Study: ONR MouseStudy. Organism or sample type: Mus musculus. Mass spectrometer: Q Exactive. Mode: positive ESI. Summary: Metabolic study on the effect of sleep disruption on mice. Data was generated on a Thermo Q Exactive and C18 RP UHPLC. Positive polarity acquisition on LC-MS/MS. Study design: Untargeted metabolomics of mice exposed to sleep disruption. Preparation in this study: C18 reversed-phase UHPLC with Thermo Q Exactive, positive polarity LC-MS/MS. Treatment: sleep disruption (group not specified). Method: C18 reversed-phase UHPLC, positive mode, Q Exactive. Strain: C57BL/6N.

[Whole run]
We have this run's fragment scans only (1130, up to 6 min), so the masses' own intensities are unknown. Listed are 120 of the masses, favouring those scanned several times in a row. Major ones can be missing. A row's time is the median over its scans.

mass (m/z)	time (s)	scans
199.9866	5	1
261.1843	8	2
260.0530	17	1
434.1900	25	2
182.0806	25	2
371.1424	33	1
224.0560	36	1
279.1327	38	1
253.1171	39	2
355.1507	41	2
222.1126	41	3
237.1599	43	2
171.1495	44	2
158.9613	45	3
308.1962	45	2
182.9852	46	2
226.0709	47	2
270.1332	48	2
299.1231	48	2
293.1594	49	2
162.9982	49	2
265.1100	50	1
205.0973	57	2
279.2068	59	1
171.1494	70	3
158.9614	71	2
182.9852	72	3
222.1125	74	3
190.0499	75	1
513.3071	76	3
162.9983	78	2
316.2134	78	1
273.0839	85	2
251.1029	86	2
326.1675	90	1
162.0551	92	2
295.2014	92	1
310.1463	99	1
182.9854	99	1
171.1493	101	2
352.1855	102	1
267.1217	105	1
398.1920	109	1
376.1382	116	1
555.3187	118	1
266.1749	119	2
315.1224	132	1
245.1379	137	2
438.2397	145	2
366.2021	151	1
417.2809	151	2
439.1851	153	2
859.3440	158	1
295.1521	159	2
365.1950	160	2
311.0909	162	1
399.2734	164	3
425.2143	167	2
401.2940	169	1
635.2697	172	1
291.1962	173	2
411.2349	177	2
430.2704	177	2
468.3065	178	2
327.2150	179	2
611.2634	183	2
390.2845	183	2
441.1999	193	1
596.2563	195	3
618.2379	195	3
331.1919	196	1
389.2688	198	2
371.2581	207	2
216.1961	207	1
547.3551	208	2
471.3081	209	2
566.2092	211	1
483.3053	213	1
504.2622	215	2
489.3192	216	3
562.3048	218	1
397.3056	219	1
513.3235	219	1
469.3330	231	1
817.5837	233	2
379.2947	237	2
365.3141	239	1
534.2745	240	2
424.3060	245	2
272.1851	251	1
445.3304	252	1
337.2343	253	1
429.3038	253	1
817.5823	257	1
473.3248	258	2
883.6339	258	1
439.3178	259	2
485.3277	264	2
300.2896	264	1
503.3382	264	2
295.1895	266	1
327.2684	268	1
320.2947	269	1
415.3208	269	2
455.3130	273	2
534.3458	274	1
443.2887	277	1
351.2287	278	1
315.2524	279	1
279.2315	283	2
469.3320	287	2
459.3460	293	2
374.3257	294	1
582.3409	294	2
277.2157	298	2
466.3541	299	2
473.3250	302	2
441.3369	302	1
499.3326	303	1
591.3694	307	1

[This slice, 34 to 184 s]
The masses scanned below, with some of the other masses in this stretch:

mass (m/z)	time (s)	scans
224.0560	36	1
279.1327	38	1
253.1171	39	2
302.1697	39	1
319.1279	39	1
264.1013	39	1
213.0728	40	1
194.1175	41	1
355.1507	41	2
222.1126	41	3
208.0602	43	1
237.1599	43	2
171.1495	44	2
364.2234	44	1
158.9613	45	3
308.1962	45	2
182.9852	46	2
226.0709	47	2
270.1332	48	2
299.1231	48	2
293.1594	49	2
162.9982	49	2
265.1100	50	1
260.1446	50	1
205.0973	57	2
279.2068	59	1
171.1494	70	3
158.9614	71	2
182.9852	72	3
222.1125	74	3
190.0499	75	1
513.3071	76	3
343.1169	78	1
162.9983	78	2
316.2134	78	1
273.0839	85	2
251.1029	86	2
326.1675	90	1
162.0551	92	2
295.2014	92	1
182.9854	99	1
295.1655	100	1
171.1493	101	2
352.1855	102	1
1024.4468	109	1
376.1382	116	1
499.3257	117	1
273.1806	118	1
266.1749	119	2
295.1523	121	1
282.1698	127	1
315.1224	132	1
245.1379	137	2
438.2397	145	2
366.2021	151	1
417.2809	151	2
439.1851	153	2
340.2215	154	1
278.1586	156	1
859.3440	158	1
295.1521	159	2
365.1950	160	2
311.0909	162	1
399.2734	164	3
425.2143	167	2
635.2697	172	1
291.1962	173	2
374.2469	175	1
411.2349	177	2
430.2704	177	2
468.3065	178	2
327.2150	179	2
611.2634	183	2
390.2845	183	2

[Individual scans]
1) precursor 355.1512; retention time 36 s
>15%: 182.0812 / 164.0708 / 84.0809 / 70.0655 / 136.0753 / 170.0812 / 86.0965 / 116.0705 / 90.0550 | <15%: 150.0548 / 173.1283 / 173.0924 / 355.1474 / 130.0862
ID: Low-mass fragments fit 116.0705 C5H10NO2+, 90.0550 C3H8NO2+, 86.0965 C5H12N+, 84.0809 C5H10N+, 70.0655 C4H8N+. Possible markers: 86.0965 (leucine or isoleucine immonium), 84.0809 (lysine or pipecolate immonium), 70.0655 (proline immonium).

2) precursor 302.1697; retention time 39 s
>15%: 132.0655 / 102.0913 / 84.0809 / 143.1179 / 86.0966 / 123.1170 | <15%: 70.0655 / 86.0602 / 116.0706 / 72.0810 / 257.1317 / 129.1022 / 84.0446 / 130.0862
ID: Likely formula C13H23N3O5 ([M+H]+, ion C13H24N3O5+). This scan alone may not settle the call.
Fragment ions: 143.1179 = C7H15N2O+ | 132.0655 = C5H10NO3+ | 130.0862 = C6H12NO2+ | 129.1022 = C6H13N2O+ | 123.1170 = C9H15+ | 116.0706 = C5H10NO2+ | 102.0913 = C5H12NO+ | 86.0966 = C5H12N+ | 86.0602 = C4H8NO+ | 84.0809 = C5H10N+ | 84.0446 = C4H6NO+ | 72.0810 = C4H10N+ | 70.0655 = C4H8N+

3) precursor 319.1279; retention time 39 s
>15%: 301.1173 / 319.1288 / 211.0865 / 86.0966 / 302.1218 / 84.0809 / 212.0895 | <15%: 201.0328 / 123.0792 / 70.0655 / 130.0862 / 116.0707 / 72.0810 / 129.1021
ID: Likely formula C16H18N2O5 ([M+H]+, ion C16H19N2O5+).
Fragment ions: 319.1288 = precursor | 301.1173 = C16H17N2O4+ (loss of H2O) | 211.0865 = C13H11N2O+ | 130.0862 = C6H12NO2+ | 129.1021 = C6H13N2O+ | 116.0707 = C5H10NO2+ | 86.0966 = C5H12N+ | 84.0809 = C5H10N+ | 72.0810 = C4H10N+ | 70.0655 = C4H8N+
Candidates for C16H18N2O5 [M+H]+, with the chance of each: 1-(9H-pyrido[3,4-b]indol-1-yl)pentane-1,2,3,4,5-pentol, OCC(O)C(O)C(O)C(O)c1nccc2c1[nH]c1ccccc12 (in silico) 0.11 | OCc1cc2c([nH]c3ccccc32)c(C(O)C(O)C(O)CO)n1 0.06 | 1-(1H-perimidin-2-yl)pentane-1,2,3,4,5-pentol, OCC(O)C(O)C(O)C(O)C1=Nc2cccc3cccc(c23)N1 0.04 | not listed 0.79

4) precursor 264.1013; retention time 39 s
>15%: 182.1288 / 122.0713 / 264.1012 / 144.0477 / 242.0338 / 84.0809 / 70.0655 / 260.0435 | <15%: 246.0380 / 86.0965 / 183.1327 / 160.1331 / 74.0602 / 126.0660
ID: Candidate ion formulas, none certain: C9H18N3O4S+ 0.14. Low-mass fragments fit 126.0660 C5H8N3O+, 86.0965 C5H12N+, 84.0809 C5H10N+, 74.0602 C3H8NO+, 70.0655 C4H8N+. Possible markers: 84.0809 (lysine or pipecolate immonium), 70.0655 (proline immonium).

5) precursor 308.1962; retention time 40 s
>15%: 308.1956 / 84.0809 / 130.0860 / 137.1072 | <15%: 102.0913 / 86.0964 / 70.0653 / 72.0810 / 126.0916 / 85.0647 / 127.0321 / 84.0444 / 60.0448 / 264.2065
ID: Ion formula probably C16H26N3O3+. This scan alone may not settle the call.
Fragment ions: 308.1956 = precursor | 264.2065 = C15H26N3O+ (loss of CO2) | 137.1072 = C8H13N2+ | 130.0860 = C6H12NO2+ | 126.0916 = C7H12NO+ | 102.0913 = C5H12NO+ | 86.0964 = C5H12N+ | 85.0647 = C5H9O+ | 84.0809 = C5H10N+ | 84.0444 = C4H6NO+ | 72.0810 = C4H10N+ | 70.0653 = C4H8N+ | 60.0448 = C2H6NO+

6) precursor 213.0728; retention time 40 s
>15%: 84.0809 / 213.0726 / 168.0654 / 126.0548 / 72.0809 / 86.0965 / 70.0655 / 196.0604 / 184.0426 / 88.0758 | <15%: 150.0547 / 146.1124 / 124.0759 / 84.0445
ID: No annotation.

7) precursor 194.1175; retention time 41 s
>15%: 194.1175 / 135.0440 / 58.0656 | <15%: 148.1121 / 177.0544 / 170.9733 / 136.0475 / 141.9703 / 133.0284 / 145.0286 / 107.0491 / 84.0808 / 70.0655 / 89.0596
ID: Likely formula C11H15NO2 ([M+H]+, ion C11H16NO2+).
Fragment ions: 194.1175 = precursor | 148.1121 = C10H14N+ (loss of CH2O2) | 135.0440 = C8H7O2+ (loss of C3H9N) | 107.0491 = C7H7O+ (loss of C4H9NO) | 84.0808 = C5H10N+ | 70.0655 = C4H8N+ | 58.0656 = C3H8N+

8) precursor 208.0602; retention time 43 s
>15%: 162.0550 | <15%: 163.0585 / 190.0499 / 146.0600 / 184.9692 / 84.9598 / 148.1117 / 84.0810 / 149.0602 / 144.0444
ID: Likely formula C10H9NO4 ([M+H]+, ion C10H10NO4+).
Fragment ions: 190.0499 = C10H8NO3+ (loss of H2O) | 162.0550 = C9H8NO2+ (loss of CH2O2) | 146.0600 = C9H8NO+ (loss of CH2O3)

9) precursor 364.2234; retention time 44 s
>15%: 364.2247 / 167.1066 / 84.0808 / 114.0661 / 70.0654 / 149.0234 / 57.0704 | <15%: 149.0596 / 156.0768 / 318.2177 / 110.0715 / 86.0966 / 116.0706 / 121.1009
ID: Ion formula probably C19H30N3O4+. This scan alone may not settle the call.
Fragment ions: 364.2247 = precursor | 318.2177 = C18H28N3O2+ (loss of CH2O2) | 167.1066 = C10H15O2+ | 156.0768 = C6H10N3O2+ | 149.0596 = C9H9O2+ | 149.0234 = C8H5O3+ | 116.0706 = C5H10NO2+ | 114.0661 = C4H8N3O+ | 110.0715 = C5H8N3+ | 86.0966 = C5H12N+ | 84.0808 = C5H10N+ | 70.0654 = C4H8N+ | 57.0704 = C4H9+

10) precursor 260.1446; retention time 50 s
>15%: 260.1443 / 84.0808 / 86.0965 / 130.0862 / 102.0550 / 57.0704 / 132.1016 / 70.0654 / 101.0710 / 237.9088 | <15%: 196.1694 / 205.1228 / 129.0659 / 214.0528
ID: Low-mass fragments fit 129.0659 C5H9N2O2+, 102.0550 C4H8NO2+, 101.0710 C4H9N2O+, 86.0965 C5H12N+, 84.0808 C5H10N+, 70.0654 C4H8N+, 57.0704 C4H9+. Possible markers: 86.0965 (leucine or isoleucine immonium), 84.0808 (lysine or pipecolate immonium), 70.0654 (proline immonium).

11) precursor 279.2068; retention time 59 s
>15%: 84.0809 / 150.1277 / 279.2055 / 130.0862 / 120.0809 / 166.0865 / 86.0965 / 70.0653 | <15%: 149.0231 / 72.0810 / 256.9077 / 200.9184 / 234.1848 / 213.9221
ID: Ion formula C16H27N2O2+; adduct and structure open.
Fragment ions: 279.2055 = precursor | 234.1848 = C15H24NO+ (loss of CH3NO) | 166.0865 = C9H12NO2+ | 150.1277 = C10H16N+ | 130.0862 = C6H12NO2+ | 120.0809 = C8H10N+ | 86.0965 = C5H12N+ | 84.0809 = C5H10N+ | 72.0810 = C4H10N+ | 70.0653 = C4H8N+

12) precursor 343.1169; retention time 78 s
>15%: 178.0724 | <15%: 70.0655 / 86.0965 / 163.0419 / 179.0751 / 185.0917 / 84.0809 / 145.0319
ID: Low-mass fragments fit 86.0965 C5H12N+, 70.0655 C4H8N+.

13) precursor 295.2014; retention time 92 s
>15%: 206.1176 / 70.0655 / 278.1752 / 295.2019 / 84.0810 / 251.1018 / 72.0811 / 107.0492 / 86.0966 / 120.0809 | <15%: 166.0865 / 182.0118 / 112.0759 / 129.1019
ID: Ion formula probably C16H27N2O3+.
Fragment ions: 295.2019 = precursor | 278.1752 = C16H24NO3+ (loss of NH3) | 206.1176 = C12H16NO2+ (loss of C4H11NO) | 166.0865 = C9H12NO2+ | 129.1019 = C6H13N2O+ | 120.0809 = C8H10N+ | 112.0759 = C6H10NO+ | 107.0492 = C7H7O+ | 86.0966 = C5H12N+ | 84.0810 = C5H10N+ | 72.0811 = C4H10N+ | 70.0655 = C4H8N+

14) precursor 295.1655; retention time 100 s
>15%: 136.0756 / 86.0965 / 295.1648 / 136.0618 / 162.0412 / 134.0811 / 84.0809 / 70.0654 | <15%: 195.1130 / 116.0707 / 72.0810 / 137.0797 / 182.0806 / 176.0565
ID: H-Tyr-Leu-OH, CC(C)CC(NC(=O)C(N)Cc1ccc(O)cc1)C(=O)O or a close isomer (C15H22N2O4, [M+H]+). Likely class: Carboxylic acids and derivatives.
Fragment ions: 295.1648 = precursor | 195.1130 = C10H15N2O2+ | 182.0806 = C9H12NO3+ | 136.0756 = C8H10NO+ | 134.0811 = C5H12NO3+ | 116.0707 = C5H10NO2+ | 86.0965 = C5H12N+ | 84.0809 = C5H10N+ | 72.0810 = C4H10N+ | 70.0654 = C4H8N+

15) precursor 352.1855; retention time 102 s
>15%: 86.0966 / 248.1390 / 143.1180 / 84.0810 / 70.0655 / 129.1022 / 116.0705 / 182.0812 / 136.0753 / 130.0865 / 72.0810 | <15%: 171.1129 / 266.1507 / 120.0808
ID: Likely formula C17H25N3O5 ([M+H]+, ion C17H26N3O5+).
Fragment ions: 266.1507 = C13H20N3O3+ (loss of C4H6O2) | 248.1390 = C13H18N3O2+ | 182.0812 = C9H12NO3+ | 171.1129 = C8H15N2O2+ | 143.1180 = C7H15N2O+ | 136.0753 = C8H10NO+ | 130.0865 = C6H12NO2+ | 129.1022 = C6H13N2O+ | 120.0808 = C8H10N+ | 116.0705 = C5H10NO2+ | 86.0966 = C5H12N+ | 84.0810 = C5H10N+ | 72.0810 = C4H10N+ | 70.0655 = C4H8N+
Candidates for C17H25N3O5 [M+H]+, with the chance of each: Gly-Leu-Tyr, CC(C)CC(NC(=O)CN)C(=O)NC(Cc1ccc(O)cc1)C(=O)O 0.14 | Gly-Ile-Tyr, CCC(C)C(NC(=O)CN)C(=O)NC(Cc1ccc(O)cc1)C(=O)O 0.05 | not listed 0.81

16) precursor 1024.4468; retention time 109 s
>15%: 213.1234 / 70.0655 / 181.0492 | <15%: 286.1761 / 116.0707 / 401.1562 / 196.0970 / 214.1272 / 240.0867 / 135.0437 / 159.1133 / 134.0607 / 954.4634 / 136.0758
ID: Low-mass fragments fit 116.0707 C5H10NO2+, 70.0655 C4H8N+. Possible markers: 70.0655 (proline immonium).

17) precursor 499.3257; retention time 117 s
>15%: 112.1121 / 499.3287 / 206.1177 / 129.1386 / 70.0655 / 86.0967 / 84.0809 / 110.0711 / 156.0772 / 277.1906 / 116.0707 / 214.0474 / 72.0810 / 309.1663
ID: Likely formula C28H42N4O4 ([M+H]+, ion C28H43N4O4+). Likely class: Phenols.
Fragment ions: 499.3287 = precursor | 277.1906 = C16H25N2O2+ | 214.0474 = C10H6N4O2+• | 206.1177 = C12H16NO2+ | 156.0772 = C6H10N3O2+ | 129.1386 = C7H17N2+ | 116.0707 = C5H10NO2+ | 112.1121 = C7H14N+ | 110.0711 = C5H8N3+ | 86.0967 = C5H12N+ | 84.0809 = C5H10N+ | 72.0810 = C4H10N+ | 70.0655 = C4H8N+
Candidates for C28H42N4O4 [M+H]+, with the chance of each: O=C(CCc1ccccc1O)NCCCNCCCCNCCCNC(=O)CCc1ccccc1O 0.21 | NCCCNCCCCN(CCCNC(=O)CCc1ccc(O)cc1)C(=O)CCc1ccc(O)cc1 (in silico) 0.03 | not listed 0.76

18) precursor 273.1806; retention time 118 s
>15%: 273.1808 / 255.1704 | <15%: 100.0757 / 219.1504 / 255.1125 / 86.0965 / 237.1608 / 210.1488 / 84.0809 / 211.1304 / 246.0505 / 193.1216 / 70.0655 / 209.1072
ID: Ion formula probably C13H25N2O4+.
Fragment ions: 273.1808 = precursor | 255.1704 = C13H23N2O3+ (loss of H2O) | 237.1608 = C13H21N2O2+ (loss of 2 H2O) | 219.1504 = C13H19N2O+ (loss of 3 H2O) | 210.1488 = C12H20NO2+ (loss of CH5NO2) | 193.1216 = C12H17O2+ | 100.0757 = C5H10NO+ | 86.0965 = C5H12N+ | 84.0809 = C5H10N+ | 70.0655 = C4H8N+

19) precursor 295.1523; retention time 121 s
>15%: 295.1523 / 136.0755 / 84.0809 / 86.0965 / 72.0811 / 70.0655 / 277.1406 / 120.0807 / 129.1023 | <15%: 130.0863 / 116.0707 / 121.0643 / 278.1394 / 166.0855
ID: Low-mass fragments fit 120.0807 C8H10N+, 116.0707 C5H10NO2+, 86.0965 C5H12N+, 84.0809 C5H10N+, 72.0811 C4H10N+, 70.0655 C4H8N+. Possible markers: 120.0807 (phenylalanine immonium), 86.0965 (leucine or isoleucine immonium), 84.0809 (lysine or pipecolate immonium).

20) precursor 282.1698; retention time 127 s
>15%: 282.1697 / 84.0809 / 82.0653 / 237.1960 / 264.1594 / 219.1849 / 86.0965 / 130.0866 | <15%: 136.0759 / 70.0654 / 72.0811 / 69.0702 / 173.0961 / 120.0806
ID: Ion formula C15H24NO4+; adduct and structure open.
Fragment ions: 282.1697 = precursor | 264.1594 = C15H22NO3+ (loss of H2O) | 173.0961 = C12H13O+ | 136.0759 = C8H10NO+ | 130.0866 = C6H12NO2+ | 120.0806 = C8H10N+ | 86.0965 = C5H12N+ | 84.0809 = C5H10N+ | 82.0653 = C5H8N+ | 72.0811 = C4H10N+ | 70.0654 = C4H8N+ | 69.0702 = C5H9+

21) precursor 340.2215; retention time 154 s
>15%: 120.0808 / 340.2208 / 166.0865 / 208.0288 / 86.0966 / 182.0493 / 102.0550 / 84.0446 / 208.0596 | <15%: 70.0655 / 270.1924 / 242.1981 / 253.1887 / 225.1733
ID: Low-mass fragments fit 120.0808 C8H10N+, 102.0550 C4H8NO2+, 86.0966 C5H12N+, 84.0446 C4H6NO+, 70.0655 C4H8N+. Possible markers: 120.0808 (phenylalanine immonium), 86.0966 (leucine or isoleucine immonium), 84.0446 (glutamate or glutamine fragment).

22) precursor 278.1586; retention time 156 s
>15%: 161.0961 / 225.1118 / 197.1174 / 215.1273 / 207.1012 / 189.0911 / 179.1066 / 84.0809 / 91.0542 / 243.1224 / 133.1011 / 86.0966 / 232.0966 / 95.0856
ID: Ion formula C12H24NO6+; adduct and structure open.
Fragment ions: 243.1224 = C12H19O5+ (loss of H2O + NH3) | 225.1118 = C12H17O4+ (loss of 2 H2O + NH3) | 215.1273 = C11H19O4+ (loss of CH5NO2) | 207.1012 = C12H15O3+ | 197.1174 = C11H17O3+ | 189.0911 = C12H13O2+ | 179.1066 = C11H15O2+ | 161.0961 = C11H13O+ | 133.1011 = C10H13+ | 95.0856 = C7H11+ | 91.0542 = C7H7+

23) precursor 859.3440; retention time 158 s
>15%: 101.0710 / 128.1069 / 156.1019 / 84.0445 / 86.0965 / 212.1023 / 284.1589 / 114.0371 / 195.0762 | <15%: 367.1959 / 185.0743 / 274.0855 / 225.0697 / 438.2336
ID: Low-mass fragments fit 101.0710 C4H9N2O+, 86.0965 C5H12N+, 84.0445 C4H6NO+. Possible markers: 86.0965 (leucine or isoleucine immonium), 84.0445 (glutamate or glutamine fragment).

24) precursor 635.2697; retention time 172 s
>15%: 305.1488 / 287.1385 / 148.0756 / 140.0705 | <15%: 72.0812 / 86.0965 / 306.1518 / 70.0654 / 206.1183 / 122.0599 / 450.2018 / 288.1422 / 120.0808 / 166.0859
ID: Likely formula C33H38N4O9 ([M+H]+, ion C33H39N4O9+).
Fragment ions: 450.2018 = C25H28N3O5+ | 305.1488 = C16H21N2O4+ | 287.1385 = C16H19N2O3+ | 206.1183 = C12H16NO2+ | 148.0756 = C9H10NO+ | 140.0705 = C7H10NO2+ | 122.0599 = C7H8NO+ | 120.0808 = C8H10N+ | 86.0965 = C5H12N+ | 72.0812 = C4H10N+ | 70.0654 = C4H8N+

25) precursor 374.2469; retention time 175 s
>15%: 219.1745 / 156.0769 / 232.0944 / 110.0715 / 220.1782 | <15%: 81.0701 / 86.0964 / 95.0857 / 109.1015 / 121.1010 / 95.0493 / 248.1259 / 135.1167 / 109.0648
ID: Low-mass fragments fit 135.1167 C10H15+, 109.1015 C8H13+, 95.0857 C7H11+, 86.0964 C5H12N+, 81.0701 C6H9+.

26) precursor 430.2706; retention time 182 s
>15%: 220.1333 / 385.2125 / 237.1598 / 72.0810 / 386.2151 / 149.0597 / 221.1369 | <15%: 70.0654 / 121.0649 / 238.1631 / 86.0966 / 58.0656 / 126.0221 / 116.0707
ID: Candidate ion formulas, none certain: C24H36N3O4+ 0.09. Losses from the precursor: C2H7N to 385.2125. Low-mass fragments fit 116.0707 C5H10NO2+, 86.0966 C5H12N+, 72.0810 C4H10N+, 70.0654 C4H8N+, 58.0656 C3H8N+.

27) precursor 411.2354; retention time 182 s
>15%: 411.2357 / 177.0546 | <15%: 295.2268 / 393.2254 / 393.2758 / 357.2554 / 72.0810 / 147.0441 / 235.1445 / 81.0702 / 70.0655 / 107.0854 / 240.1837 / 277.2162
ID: Losses from the precursor: H2O to 393.2254. Low-mass fragments fit 107.0854 C8H11+, 81.0702 C6H9+, 72.0810 C4H10N+, 70.0655 C4H8N+. Possible markers: 70.0655 (proline immonium).

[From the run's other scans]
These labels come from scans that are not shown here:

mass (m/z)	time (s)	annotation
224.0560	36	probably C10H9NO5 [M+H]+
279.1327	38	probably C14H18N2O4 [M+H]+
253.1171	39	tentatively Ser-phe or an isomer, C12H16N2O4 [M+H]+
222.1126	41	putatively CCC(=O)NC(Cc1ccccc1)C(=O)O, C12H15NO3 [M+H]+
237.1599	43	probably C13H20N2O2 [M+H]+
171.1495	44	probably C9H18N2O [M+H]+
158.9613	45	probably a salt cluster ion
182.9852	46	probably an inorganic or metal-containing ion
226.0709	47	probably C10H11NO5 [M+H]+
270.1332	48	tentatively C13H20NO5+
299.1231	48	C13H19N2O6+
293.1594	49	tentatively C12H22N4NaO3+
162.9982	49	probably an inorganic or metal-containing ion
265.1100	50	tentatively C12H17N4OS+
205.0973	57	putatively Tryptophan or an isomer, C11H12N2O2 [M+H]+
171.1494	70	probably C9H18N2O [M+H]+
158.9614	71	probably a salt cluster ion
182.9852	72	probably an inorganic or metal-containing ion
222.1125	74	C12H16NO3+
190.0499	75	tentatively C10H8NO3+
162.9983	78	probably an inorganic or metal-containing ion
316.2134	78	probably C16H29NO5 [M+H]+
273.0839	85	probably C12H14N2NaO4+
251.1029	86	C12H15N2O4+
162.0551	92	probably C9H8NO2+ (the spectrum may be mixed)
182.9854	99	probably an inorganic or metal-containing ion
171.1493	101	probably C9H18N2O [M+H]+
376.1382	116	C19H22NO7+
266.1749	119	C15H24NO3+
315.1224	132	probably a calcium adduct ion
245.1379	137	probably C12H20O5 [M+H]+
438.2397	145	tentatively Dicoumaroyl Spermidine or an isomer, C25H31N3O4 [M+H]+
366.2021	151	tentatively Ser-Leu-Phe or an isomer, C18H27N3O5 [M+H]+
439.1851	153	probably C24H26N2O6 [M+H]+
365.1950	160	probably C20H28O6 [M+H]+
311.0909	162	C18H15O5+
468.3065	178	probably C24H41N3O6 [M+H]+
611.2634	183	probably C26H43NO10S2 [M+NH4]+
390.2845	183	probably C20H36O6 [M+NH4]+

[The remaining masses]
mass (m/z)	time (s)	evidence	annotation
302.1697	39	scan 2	probably C13H23N3O5 [M+H]+
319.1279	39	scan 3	probably C16H18N2O5 [M+H]+
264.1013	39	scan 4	no label
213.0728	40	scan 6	no label
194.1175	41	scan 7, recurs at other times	probably C11H15NO2 [M+H]+ (perhaps background, or a peak's tail)
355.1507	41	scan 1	no label
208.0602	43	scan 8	probably C10H9NO4 [M+H]+
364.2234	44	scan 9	tentatively C19H30N3O4+
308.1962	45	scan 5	tentatively C16H26N3O3+
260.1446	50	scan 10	no label
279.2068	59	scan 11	C16H27N2O2+
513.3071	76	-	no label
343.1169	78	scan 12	no label
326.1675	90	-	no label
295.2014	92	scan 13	tentatively C16H27N2O3+
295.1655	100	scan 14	H-Tyr-Leu-OH or an isomer, C15H22N2O4 [M+H]+
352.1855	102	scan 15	probably C17H25N3O5 [M+H]+
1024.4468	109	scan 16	no label
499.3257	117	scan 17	probably C28H42N4O4 [M+H]+
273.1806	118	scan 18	tentatively C13H25N2O4+
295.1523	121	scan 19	no label
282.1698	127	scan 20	C15H24NO4+
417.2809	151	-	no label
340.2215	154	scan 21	no label
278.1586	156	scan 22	C12H24NO6+
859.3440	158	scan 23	no label
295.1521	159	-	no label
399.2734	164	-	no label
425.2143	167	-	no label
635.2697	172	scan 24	probably C33H38N4O9 [M+H]+
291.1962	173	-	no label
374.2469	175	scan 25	no label
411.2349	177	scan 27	no label
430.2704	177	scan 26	no label
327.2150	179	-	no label